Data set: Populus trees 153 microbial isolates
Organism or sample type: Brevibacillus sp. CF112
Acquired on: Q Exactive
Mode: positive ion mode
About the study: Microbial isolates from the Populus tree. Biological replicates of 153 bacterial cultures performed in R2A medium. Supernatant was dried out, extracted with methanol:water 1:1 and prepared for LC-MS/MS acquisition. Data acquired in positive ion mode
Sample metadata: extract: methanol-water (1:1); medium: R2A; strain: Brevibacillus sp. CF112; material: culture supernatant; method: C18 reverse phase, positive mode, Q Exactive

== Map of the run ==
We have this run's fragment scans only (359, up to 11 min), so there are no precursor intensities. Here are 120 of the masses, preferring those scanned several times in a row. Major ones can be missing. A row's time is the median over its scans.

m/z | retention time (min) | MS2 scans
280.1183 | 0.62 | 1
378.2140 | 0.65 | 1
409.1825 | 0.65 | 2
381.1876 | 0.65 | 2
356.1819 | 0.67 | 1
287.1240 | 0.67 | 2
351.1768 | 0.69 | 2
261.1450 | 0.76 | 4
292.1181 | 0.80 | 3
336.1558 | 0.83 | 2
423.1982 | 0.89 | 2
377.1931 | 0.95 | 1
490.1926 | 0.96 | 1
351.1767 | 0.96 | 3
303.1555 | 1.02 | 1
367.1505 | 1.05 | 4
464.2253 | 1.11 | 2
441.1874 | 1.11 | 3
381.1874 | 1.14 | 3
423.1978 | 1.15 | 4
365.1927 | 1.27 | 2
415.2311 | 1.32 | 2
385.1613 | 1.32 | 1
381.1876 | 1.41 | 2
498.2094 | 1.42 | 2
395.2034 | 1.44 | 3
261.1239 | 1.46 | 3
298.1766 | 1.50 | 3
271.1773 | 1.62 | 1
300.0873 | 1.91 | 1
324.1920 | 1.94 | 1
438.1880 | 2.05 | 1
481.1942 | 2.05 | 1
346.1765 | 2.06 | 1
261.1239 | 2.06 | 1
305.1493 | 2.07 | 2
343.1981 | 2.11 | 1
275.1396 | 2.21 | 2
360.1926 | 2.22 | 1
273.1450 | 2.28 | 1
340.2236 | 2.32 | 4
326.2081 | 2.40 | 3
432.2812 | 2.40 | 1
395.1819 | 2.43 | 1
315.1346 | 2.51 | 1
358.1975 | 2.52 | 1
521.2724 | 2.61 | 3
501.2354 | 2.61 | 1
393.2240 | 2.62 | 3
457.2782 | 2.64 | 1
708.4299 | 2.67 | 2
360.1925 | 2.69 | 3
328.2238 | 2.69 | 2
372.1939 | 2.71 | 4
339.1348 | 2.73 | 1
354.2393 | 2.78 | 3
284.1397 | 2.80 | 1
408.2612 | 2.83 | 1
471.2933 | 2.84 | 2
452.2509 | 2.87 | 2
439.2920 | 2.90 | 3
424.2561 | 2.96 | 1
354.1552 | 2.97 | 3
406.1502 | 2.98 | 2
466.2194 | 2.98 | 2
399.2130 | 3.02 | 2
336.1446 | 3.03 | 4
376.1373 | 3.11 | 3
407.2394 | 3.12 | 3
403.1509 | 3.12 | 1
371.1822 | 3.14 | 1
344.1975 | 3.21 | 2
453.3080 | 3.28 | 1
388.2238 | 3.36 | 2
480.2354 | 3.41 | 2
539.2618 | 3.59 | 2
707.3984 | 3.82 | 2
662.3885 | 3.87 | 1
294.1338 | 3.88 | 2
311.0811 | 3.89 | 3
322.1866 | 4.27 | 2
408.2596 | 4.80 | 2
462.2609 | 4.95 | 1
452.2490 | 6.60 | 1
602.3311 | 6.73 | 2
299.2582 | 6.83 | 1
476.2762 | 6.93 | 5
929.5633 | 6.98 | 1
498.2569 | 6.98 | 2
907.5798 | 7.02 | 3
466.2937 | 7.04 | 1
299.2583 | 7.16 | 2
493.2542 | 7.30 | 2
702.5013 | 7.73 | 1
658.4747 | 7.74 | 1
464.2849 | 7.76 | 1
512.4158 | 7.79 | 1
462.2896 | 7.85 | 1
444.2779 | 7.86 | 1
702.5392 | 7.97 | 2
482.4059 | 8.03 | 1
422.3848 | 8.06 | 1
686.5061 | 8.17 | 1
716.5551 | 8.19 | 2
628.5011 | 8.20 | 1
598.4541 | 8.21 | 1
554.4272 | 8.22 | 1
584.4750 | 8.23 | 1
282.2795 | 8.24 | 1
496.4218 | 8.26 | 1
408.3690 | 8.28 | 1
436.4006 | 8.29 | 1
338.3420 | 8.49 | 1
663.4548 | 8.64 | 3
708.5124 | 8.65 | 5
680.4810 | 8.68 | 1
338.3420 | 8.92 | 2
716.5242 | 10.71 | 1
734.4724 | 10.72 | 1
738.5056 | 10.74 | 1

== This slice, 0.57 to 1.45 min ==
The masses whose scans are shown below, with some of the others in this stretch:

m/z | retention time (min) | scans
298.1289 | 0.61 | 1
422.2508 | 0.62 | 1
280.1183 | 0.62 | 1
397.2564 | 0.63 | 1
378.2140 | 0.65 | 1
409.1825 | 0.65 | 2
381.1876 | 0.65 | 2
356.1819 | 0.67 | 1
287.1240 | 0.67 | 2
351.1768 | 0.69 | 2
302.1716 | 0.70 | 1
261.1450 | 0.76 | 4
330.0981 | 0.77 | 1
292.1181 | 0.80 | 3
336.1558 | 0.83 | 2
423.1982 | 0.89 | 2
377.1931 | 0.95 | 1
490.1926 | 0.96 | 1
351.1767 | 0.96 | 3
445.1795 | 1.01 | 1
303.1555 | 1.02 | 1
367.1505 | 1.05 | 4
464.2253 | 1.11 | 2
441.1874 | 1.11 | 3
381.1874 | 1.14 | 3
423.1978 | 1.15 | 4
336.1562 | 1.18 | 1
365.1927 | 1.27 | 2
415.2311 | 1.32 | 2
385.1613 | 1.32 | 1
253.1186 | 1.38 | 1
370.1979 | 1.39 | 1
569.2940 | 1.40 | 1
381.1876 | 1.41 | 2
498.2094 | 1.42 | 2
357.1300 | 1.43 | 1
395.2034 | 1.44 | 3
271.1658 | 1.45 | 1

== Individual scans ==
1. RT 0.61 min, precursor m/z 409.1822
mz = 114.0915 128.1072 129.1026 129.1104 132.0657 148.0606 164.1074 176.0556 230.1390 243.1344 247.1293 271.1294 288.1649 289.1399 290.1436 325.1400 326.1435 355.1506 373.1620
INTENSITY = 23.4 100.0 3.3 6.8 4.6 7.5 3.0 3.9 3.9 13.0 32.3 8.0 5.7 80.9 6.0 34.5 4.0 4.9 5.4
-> Likely formula C16H28N2O10 ([M+H]+, ion C16H29N2O10+).
Peak assignments: 114.0915 C6H12NO+; 128.1072 C7H14NO+; 132.0657 C5H10NO3+; 148.0606 C5H10NO4+; 243.1344 C11H19N2O4+; 247.1293 C10H19N2O5+; 271.1294 C12H19N2O5+; 289.1399 C12H21N2O6+; 325.1400 C15H21N2O6+; 355.1506 C16H23N2O7+ (3 H2O lost); 373.1620 C16H25N2O8+ (2 H2O lost)

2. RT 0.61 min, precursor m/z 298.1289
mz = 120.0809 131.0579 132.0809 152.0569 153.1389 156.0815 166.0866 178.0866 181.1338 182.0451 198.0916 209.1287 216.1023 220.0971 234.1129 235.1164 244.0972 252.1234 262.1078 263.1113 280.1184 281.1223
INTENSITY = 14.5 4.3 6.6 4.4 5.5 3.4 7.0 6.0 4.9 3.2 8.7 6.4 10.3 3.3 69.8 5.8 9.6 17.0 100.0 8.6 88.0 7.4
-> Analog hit: a known compound | O=CC(NC(Cc1ccccc1)C(=O)O)C(O)C(O)C(O)CO | [M+H]+ | delta -30.0106 | -CH2O. 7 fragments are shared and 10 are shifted. Formula C14H19NO6, [M+H]+. Treat the relationship as a lead only.
Peak assignments: 120.0809 C8H10N+; 132.0809 C9H10N+; 156.0815 C11H10N+; 166.0866 C9H12NO2+; 178.0866 C10H12NO2+; 198.0916 C13H12NO+; 216.1023 C13H14NO2+; 220.0971 C12H14NO3+ (C2H6O3 lost); 234.1129 C13H16NO3+ (CH2O2 + H2O lost); 244.0972 C14H14NO3+ (3 H2O lost); 252.1234 C13H18NO4+ (CH2O2 lost); 262.1078 C14H16NO4+ (2 H2O lost); 280.1184 C14H18NO5+ (H2O lost)

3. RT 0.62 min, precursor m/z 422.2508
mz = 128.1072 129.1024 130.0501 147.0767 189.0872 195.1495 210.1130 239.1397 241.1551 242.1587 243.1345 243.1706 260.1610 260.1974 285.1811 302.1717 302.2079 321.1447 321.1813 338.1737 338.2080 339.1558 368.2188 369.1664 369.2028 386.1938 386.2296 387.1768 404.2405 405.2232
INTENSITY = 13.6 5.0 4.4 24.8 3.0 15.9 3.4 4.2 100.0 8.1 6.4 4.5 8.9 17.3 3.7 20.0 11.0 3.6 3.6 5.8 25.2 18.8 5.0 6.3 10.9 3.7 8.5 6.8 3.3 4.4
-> Likely formula C18H35N3O8 ([M+H]+, ion C18H36N3O8+).
Peak assignments: 128.1072 C7H14NO+; 129.1024 C6H13N2O+; 130.0501 C5H8NO3+; 147.0767 C5H11N2O3+; 195.1495 C11H19N2O+; 241.1551 C12H21N2O3+; 243.1345 C11H19N2O4+; 243.1706 C12H23N2O3+; 260.1610 C11H22N3O4+; 260.1974 C12H26N3O3+; 302.1717 C13H24N3O5+; 302.2079 C14H28N3O4+; 338.2080 C17H28N3O4+; 368.2188 C18H30N3O5+ (3 H2O lost); 369.2028 C18H29N2O6+ (2 H2O + NH3 lost); 386.2296 C18H32N3O6+ (2 H2O lost); 405.2232 C18H33N2O8+ (NH3 lost)

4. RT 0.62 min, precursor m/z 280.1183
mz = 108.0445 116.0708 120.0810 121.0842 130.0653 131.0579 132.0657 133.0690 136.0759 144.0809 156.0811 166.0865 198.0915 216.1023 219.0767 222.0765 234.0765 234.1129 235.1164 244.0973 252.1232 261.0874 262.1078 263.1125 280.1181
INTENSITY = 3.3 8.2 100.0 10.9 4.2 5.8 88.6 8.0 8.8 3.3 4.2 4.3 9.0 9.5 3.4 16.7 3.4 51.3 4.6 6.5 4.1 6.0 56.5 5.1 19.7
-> Appears at about the same time as scan 2, and the two masses fit one molecule, C14H19NO6, as [M+H]+ there and [M+H-H2O]+ here. The ion is then C14H18NO5+.
Peak assignments: 116.0708 C5H10NO2+; 120.0810 C8H10N+; 130.0653 C9H8N+; 132.0657 C5H10NO3+; 136.0759 C8H10NO+; 156.0811 C11H10N+; 166.0865 C9H12NO2+; 198.0915 C13H12NO+; 216.1023 C13H14NO2+ (CH2O2 + H2O lost); 222.0765 C11H12NO4+ (C3H6O lost); 234.1129 C13H16NO3+ (CH2O2 lost); 244.0973 C14H14NO3+ (2 H2O lost); 252.1232 C13H18NO4+ (CO lost); 262.1078 C14H16NO4+ (H2O lost); 280.1181 C14H18NO5+ (precursor)

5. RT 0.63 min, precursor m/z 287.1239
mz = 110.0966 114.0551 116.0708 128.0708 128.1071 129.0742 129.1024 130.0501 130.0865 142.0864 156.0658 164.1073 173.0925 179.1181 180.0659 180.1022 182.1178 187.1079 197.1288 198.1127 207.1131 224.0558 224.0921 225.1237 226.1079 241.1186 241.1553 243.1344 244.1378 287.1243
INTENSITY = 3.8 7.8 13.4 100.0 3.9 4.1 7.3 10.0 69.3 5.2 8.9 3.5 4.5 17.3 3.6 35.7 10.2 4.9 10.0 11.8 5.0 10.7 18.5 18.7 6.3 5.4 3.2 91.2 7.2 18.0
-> Composition C12H19N2O6+; not identified further. Class: Carboxylic acids and derivatives.
Peak assignments: 114.0551 C5H8NO2+; 116.0708 C5H10NO2+; 128.0708 C6H10NO2+; 129.1024 C6H13N2O+; 130.0501 C5H8NO3+; 130.0865 C6H12NO2+; 142.0864 C7H12NO2+; 156.0658 C7H10NO3+; 173.0925 C7H13N2O3+; 179.1181 C10H15N2O+; 180.1022 C10H14NO2+; 182.1178 C10H16NO2+; 187.1079 C8H15N2O3+; 197.1288 C10H17N2O2+ (C2H2O4 lost); 198.1127 C10H16NO3+ (C2H3NO3 lost); 207.1131 C11H15N2O2+ (CH4O4 lost); 224.0558 C10H10NO5+; 224.0921 C11H14NO4+ (CH5NO2 lost); 225.1237 C11H17N2O3+ (CH2O3 lost); 226.1079 C11H16NO4+ (CH3NO2 lost); 241.1186 C11H17N2O4+ (CH2O2 lost); 243.1344 C11H19N2O4+ (CO2 lost); 287.1243 C12H19N2O6+ (precursor)

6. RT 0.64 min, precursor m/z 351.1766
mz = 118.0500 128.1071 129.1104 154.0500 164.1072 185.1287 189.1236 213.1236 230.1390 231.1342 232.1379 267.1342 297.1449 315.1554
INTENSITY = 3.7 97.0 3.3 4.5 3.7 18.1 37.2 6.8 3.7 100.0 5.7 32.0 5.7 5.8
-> Likely formula C14H26N2O8 ([M+H]+, ion C14H27N2O8+).
Peak assignments: 128.1071 C7H14NO+; 154.0500 C7H8NO3+; 185.1287 C9H17N2O2+; 189.1236 C8H17N2O3+; 213.1236 C10H17N2O3+; 231.1342 C10H19N2O4+; 267.1342 C13H19N2O4+; 297.1449 C14H21N2O5+ (3 H2O lost); 315.1554 C14H23N2O6+ (2 H2O lost)

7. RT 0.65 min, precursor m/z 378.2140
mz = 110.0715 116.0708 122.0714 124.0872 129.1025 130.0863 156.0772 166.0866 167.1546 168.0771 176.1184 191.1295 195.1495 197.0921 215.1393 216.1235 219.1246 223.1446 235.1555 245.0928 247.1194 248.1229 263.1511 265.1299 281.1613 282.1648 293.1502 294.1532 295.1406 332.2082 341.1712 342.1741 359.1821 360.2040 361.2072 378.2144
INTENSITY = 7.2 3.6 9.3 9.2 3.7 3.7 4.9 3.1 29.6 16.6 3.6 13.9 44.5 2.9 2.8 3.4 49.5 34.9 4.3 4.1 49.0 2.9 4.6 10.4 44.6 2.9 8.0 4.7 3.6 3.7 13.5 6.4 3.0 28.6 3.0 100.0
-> Ion formula probably C18H28N5O4+.
Peak assignments: 110.0715 C5H8N3+; 116.0708 C5H10NO2+; 122.0714 C6H8N3+; 124.0872 C6H10N3+; 129.1025 C6H13N2O+; 130.0863 C6H12NO2+; 156.0772 C6H10N3O2+; 166.0866 C9H12NO2+; 167.1546 C10H19N2+; 168.0771 C7H10N3O2+; 176.1184 C10H14N3+; 191.1295 C10H15N4+; 195.1495 C11H19N2O+; 197.0921 C9H13N2O3+; 215.1393 C10H19N2O3+; 216.1235 C10H18NO4+; 219.1246 C11H15N4O+; 223.1446 C12H19N2O2+; 235.1555 C12H19N4O+; 245.0928 C13H13N2O3+; 247.1194 C12H15N4O2+; 263.1511 C13H19N4O2+; 265.1299 C12H17N4O3+; 281.1613 C13H21N4O3+ (C5H7NO lost); 293.1502 C15H21N2O4+ (C3H7N3 lost); 295.1406 C13H19N4O4+ (C5H9N lost); 332.2082 C17H26N5O2+ (CH2O2 lost); 360.2040 C18H26N5O3+ (H2O lost); 378.2144 C18H28N5O4+ (precursor)

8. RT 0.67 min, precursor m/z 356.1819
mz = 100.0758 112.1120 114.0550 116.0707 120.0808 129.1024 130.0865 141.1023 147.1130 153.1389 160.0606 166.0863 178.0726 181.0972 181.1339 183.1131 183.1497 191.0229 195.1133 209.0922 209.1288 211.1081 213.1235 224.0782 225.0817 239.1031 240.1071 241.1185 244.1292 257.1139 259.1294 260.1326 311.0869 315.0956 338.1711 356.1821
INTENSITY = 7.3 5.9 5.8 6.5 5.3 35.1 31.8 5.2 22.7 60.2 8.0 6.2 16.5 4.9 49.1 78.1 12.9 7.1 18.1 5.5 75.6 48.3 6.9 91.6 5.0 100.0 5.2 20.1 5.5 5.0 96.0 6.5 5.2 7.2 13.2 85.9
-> Likely formula C16H25N3O6 ([M+H]+, ion C16H26N3O6+).
Peak assignments: 100.0758 C5H10NO+; 112.1120 C7H14N+; 114.0550 C5H8NO2+; 116.0707 C5H10NO2+; 120.0808 C8H10N+; 129.1024 C6H13N2O+; 130.0865 C6H12NO2+; 141.1023 C7H13N2O+; 147.1130 C6H15N2O2+; 153.1389 C9H17N2+; 160.0606 C6H10NO4+; 166.0863 C9H12NO2+; 181.0972 C9H13N2O2+; 181.1339 C10H17N2O+; 183.1131 C9H15N2O2+; 183.1497 C10H19N2O+; 195.1133 C10H15N2O2+; 209.0922 C10H13N2O3+; 209.1288 C11H17N2O2+; 211.1081 C10H15N2O3+; 213.1235 C10H17N2O3+; 239.1031 C11H15N2O4+; 241.1185 C11H17N2O4+; 244.1292 C10H18N3O4+; 257.1139 C11H17N2O5+ (C5H9NO lost); 259.1294 C11H19N2O5+ (C5H7NO lost); 338.1711 C16H24N3O5+ (H2O lost); 356.1821 C16H26N3O6+ (precursor)

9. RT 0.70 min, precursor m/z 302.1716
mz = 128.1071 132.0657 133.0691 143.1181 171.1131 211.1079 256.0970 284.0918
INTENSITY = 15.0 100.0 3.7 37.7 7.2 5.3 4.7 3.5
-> Likely formula C13H23N3O5 ([M+H]+, ion C13H24N3O5+). Class: Carboxylic acids and derivatives.
Candidates for C13H23N3O5 [M+H]+, with the chance of each: 0.10 CC(C)CC(NC(=O)CN)C(=O)N1CC(O)CC1C(=O)O; 0.05 CCC(C)C(NC(=O)CN)C(=O)N1CC(O)CC1C(=O)O (in silico); 0.85 other
Peak assignments: 128.1071 C7H14NO+; 132.0657 C5H10NO3+; 143.1181 C7H15N2O+; 171.1131 C8H15N2O2+; 211.1079 C10H15N2O3+ (C3H9NO2 lost)

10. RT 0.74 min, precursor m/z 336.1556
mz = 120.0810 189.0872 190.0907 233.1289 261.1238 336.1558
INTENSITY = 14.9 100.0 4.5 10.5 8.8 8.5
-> Likely formula C16H21N3O5 ([M+H]+, ion C16H22N3O5+). Class: Carboxylic acids and derivatives.
Candidates for C16H21N3O5 [M+H]+, with the chance of each: 0.14 NC(Cc1ccccc1)C(=O)NCC(=O)N1CC(O)CC1C(=O)O (in silico); 0.06 NC(Cc1ccccc1)C(=O)N1CC(O)CC1C(=O)NCC(=O)O (in silico); 0.80 other
Peak assignments: 120.0810 C8H10N+; 189.0872 C7H13N2O4+; 233.1289 C13H17N2O2+; 261.1238 C14H17N2O3+ (C2H5NO2 lost); 336.1558 C16H22N3O5+ (precursor)

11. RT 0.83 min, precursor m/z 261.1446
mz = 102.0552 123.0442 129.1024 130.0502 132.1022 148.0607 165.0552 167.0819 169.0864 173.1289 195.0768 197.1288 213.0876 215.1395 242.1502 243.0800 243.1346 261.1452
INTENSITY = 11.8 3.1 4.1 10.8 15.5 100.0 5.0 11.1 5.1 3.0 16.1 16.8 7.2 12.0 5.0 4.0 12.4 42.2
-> Composition C11H21N2O5+; not identified further. Class: Carboxylic acids and derivatives.
Peak assignments: 102.0552 C4H8NO2+; 129.1024 C6H13N2O+; 130.0502 C5H8NO3+; 132.1022 C6H14NO2+; 148.0607 C5H10NO4+; 165.0552 C9H9O3+; 167.0819 C8H11N2O2+; 169.0864 C9H13O3+ (C2H8N2O2 lost); 195.0768 C9H11N2O3+; 197.1288 C10H17N2O2+ (CH2O2 + H2O lost); 213.0876 C9H13N2O4+; 215.1395 C10H19N2O3+ (CH2O2 lost); 243.1346 C11H19N2O4+ (H2O lost); 261.1452 C11H21N2O5+ (precursor)

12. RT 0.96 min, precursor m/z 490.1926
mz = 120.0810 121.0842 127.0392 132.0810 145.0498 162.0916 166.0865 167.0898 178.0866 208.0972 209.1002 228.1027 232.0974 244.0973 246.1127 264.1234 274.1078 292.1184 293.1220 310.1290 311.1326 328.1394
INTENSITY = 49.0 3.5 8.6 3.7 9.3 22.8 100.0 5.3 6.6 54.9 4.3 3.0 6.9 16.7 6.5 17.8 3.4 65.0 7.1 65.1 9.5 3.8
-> Likely formula C21H31NO12 ([M+H]+, ion C21H32NO12+). Class: Carboxylic acids and derivatives.
Candidates for C21H31NO12 [M+H]+, with the chance of each: 0.09 O=C(O)C(Cc1ccccc1)NCC1(O)OCC(O)C(OC2OC(CO)C(O)C(O)C2O)C1O; 0.03 O=C(O)C(Cc1ccccc1)NC1OC(CO)C(OC2OC(CO)C(O)C(O)C2O)C(O)C1O; 0.88 other
Peak assignments: 120.0810 C8H10N+; 127.0392 C6H7O3+; 145.0498 C6H9O4+; 162.0916 C10H12NO+; 166.0865 C9H12NO2+; 178.0866 C10H12NO2+; 208.0972 C11H14NO3+; 232.0974 C13H14NO3+; 244.0973 C14H14NO3+; 246.1127 C14H16NO3+; 264.1234 C14H18NO4+; 292.1184 C15H18NO5+; 310.1290 C15H20NO6+

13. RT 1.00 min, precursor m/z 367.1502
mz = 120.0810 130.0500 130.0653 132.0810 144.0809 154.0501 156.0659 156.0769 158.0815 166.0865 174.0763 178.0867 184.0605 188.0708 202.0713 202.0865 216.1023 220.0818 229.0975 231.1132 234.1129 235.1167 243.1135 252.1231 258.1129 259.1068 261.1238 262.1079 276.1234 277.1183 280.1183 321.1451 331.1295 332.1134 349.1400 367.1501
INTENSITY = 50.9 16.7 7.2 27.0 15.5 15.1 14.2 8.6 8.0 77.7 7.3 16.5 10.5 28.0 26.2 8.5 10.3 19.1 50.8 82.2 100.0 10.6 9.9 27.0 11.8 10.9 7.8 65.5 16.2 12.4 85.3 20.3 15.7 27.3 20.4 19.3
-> Likely formula C17H22N2O7 ([M+H]+, ion C17H23N2O7+).
Peak assignments: 120.0810 C8H10N+; 130.0500 C5H8NO3+; 130.0653 C9H8N+; 132.0810 C9H10N+; 144.0809 C10H10N+; 154.0501 C7H8NO3+; 156.0659 C7H10NO3+; 158.0815 C7H12NO3+; 166.0865 C9H12NO2+; 174.0763 C7H12NO4+; 178.0867 C10H12NO2+; 184.0605 C8H10NO4+; 188.0708 C11H10NO2+; 202.0713 C8H12NO5+; 202.0865 C12H12NO2+; 216.1023 C13H14NO2+; 220.0818 C8H14NO6+; 229.0975 C13H13N2O2+; 231.1132 C13H15N2O2+; 234.1129 C13H16NO3+; 243.1135 C14H15N2O2+; 252.1231 C13H18NO4+; 258.1129 C15H16NO3+; 261.1238 C14H17N2O3+; 262.1079 C14H16NO4+; 276.1234 C15H18NO4+ (C2H5NO3 lost); 277.1183 C14H17N2O4+ (C3H6O3 lost); 280.1183 C14H18NO5+ (C3H5NO2 lost); 321.1451 C16H21N2O5+ (CH2O2 lost); 331.1295 C17H19N2O5+ (2 H2O lost); 332.1134 C17H18NO6+ (H2O + NH3 lost); 349.1400 C17H21N2O6+ (H2O lost); 367.1501 C17H23N2O7+ (precursor)

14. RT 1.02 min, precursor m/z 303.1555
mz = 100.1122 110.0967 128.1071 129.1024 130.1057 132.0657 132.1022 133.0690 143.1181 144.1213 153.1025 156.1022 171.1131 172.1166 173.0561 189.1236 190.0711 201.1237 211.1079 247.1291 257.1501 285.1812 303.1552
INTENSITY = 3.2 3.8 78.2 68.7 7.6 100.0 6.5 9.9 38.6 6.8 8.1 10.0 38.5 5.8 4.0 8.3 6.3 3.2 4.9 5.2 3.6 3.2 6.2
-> Composition C13H23N2O6+; not identified further.
Peak assignments: 128.1071 C7H14NO+; 129.1024 C6H13N2O+; 132.0657 C5H10NO3+; 132.1022 C6H14NO2+; 143.1181 C7H15N2O+; 153.1025 C8H13N2O+; 156.1022 C8H14NO2+; 171.1131 C8H15N2O2+; 189.1236 C8H17N2O3+; 190.0711 C7H12NO5+; 211.1079 C10H15N2O3+ (C3H8O3 lost); 247.1291 C10H19N2O5+ (C3H4O lost); 303.1552 C13H23N2O6+ (precursor)

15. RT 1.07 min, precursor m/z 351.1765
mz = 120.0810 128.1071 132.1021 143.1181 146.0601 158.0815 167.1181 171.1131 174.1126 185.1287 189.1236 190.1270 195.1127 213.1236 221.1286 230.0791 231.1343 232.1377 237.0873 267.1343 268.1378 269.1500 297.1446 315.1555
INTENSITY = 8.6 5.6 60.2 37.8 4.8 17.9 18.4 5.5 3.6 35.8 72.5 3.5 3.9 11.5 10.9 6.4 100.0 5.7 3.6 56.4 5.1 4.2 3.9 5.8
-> Likely formula C14H26N2O8 ([M+H]+, ion C14H27N2O8+). Class: Carboxylic acids and derivatives.
Peak assignments: 120.0810 C8H10N+; 128.1071 C7H14NO+; 132.1021 C6H14NO2+; 143.1181 C7H15N2O+; 146.0601 C9H8NO+; 158.0815 C7H12NO3+; 167.1181 C9H15N2O+; 171.1131 C8H15N2O2+; 185.1287 C9H17N2O2+; 189.1236 C8H17N2O3+; 213.1236 C10H17N2O3+; 221.1286 C12H17N2O2+; 231.1343 C10H19N2O4+; 267.1343 C13H19N2O4+; 269.1500 C13H21N2O4+; 315.1555 C14H23N2O6+ (2 H2O lost)

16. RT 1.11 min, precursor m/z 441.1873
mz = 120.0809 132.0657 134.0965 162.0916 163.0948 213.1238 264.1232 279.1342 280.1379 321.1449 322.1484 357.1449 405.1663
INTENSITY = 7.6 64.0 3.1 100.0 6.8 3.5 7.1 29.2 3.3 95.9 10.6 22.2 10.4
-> Likely formula C20H28N2O9 ([M+H]+, ion C20H29N2O9+). Class: Carboxylic acids and derivatives.
Peak assignments: 120.0809 C8H10N+; 132.0657 C5H10NO3+; 162.0916 C10H12NO+; 264.1232 C14H18NO4+; 279.1342 C14H19N2O4+; 321.1449 C16H21N2O5+; 357.1449 C19H21N2O5+; 405.1663 C20H25N2O7+ (2 H2O lost)

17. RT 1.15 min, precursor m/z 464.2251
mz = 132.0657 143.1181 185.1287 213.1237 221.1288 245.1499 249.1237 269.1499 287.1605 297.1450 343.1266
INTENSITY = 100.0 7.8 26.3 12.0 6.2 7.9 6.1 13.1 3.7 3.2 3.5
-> Likely formula C19H33N3O10 ([M+H]+, ion C19H34N3O10+).
Peak assignments: 132.0657 C5H10NO3+; 143.1181 C7H15N2O+; 185.1287 C9H17N2O2+; 213.1237 C10H17N2O3+; 221.1288 C12H17N2O2+; 245.1499 C11H21N2O4+; 249.1237 C13H17N2O3+; 269.1499 C13H21N2O4+

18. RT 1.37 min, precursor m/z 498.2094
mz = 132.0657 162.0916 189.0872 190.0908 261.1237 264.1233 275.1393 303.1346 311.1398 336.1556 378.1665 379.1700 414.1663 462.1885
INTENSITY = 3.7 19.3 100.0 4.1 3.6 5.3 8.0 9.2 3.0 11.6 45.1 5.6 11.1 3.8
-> Likely formula C22H31N3O10 ([M+H]+, ion C22H32N3O10+).
Peak assignments: 162.0916 C10H12NO+; 189.0872 C7H13N2O4+; 264.1233 C14H18NO4+; 275.1393 C15H19N2O3+; 303.1346 C16H19N2O4+; 336.1556 C16H22N3O5+; 378.1665 C18H24N3O6+; 414.1663 C21H24N3O6+

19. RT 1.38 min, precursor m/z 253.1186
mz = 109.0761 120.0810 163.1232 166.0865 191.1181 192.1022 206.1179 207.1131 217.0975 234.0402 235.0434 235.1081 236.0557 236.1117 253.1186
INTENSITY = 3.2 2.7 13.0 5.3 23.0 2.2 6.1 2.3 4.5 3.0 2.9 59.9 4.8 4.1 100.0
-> Composition C12H17N2O4+; not identified further.
Peak assignments: 109.0761 C6H9N2+; 120.0810 C8H10N+; 163.1232 C10H15N2+ (C2H2O4 lost); 166.0865 C9H12NO2+ (C3H5NO2 lost); 191.1181 C11H15N2O+ (CH2O3 lost); 217.0975 C12H13N2O2+ (2 H2O lost); 235.1081 C12H15N2O3+ (H2O lost); 253.1186 C12H17N2O4+ (precursor)

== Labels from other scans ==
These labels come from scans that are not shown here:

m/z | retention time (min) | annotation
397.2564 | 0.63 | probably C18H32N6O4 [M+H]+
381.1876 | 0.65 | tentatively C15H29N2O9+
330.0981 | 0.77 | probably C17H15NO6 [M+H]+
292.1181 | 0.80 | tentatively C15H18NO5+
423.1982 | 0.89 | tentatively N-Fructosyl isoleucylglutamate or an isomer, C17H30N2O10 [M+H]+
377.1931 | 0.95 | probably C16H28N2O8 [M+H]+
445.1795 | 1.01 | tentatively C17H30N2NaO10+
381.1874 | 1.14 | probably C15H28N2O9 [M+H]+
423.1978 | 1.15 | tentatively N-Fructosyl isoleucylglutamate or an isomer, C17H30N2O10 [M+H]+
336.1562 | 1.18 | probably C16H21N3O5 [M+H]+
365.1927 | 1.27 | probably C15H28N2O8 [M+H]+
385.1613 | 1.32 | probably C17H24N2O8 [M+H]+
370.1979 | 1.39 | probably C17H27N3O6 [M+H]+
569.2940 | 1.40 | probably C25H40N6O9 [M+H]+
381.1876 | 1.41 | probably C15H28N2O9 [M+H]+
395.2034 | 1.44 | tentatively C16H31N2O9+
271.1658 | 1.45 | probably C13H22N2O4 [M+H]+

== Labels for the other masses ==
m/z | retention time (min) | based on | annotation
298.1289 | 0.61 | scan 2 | probably C14H19NO6 [M+H]+
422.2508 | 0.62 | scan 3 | probably C18H35N3O8 [M+H]+
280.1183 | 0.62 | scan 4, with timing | probably [M+H-H2O]+ of the molecule that gives 298.1289 (C14H19NO6)
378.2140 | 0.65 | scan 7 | tentatively C18H28N5O4+
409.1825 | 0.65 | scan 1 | probably C16H28N2O10 [M+H]+
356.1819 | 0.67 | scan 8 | probably C16H25N3O6 [M+H]+
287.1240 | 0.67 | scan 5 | C12H19N2O6+
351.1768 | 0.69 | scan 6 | probably C14H26N2O8 [M+H]+
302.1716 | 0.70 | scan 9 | probably C13H23N3O5 [M+H]+
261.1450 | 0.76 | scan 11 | C11H21N2O5+
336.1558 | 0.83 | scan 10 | probably C16H21N3O5 [M+H]+
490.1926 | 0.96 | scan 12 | probably C21H31NO12 [M+H]+
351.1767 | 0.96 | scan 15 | probably C14H26N2O8 [M+H]+
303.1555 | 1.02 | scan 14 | C13H23N2O6+
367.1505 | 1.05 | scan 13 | probably C17H22N2O7 [M+H]+
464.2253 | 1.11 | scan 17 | probably C19H33N3O10 [M+H]+
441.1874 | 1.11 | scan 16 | probably C20H28N2O9 [M+H]+
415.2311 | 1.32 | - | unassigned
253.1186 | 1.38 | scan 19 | C12H17N2O4+
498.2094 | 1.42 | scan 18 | probably C22H31N3O10 [M+H]+
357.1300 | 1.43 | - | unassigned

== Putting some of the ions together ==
- At 0.61 min, 2 masses probably come from one molecule, C14H19NO6: 298.1289 [M+H]+ and 280.1183 [M+H-H2O]+.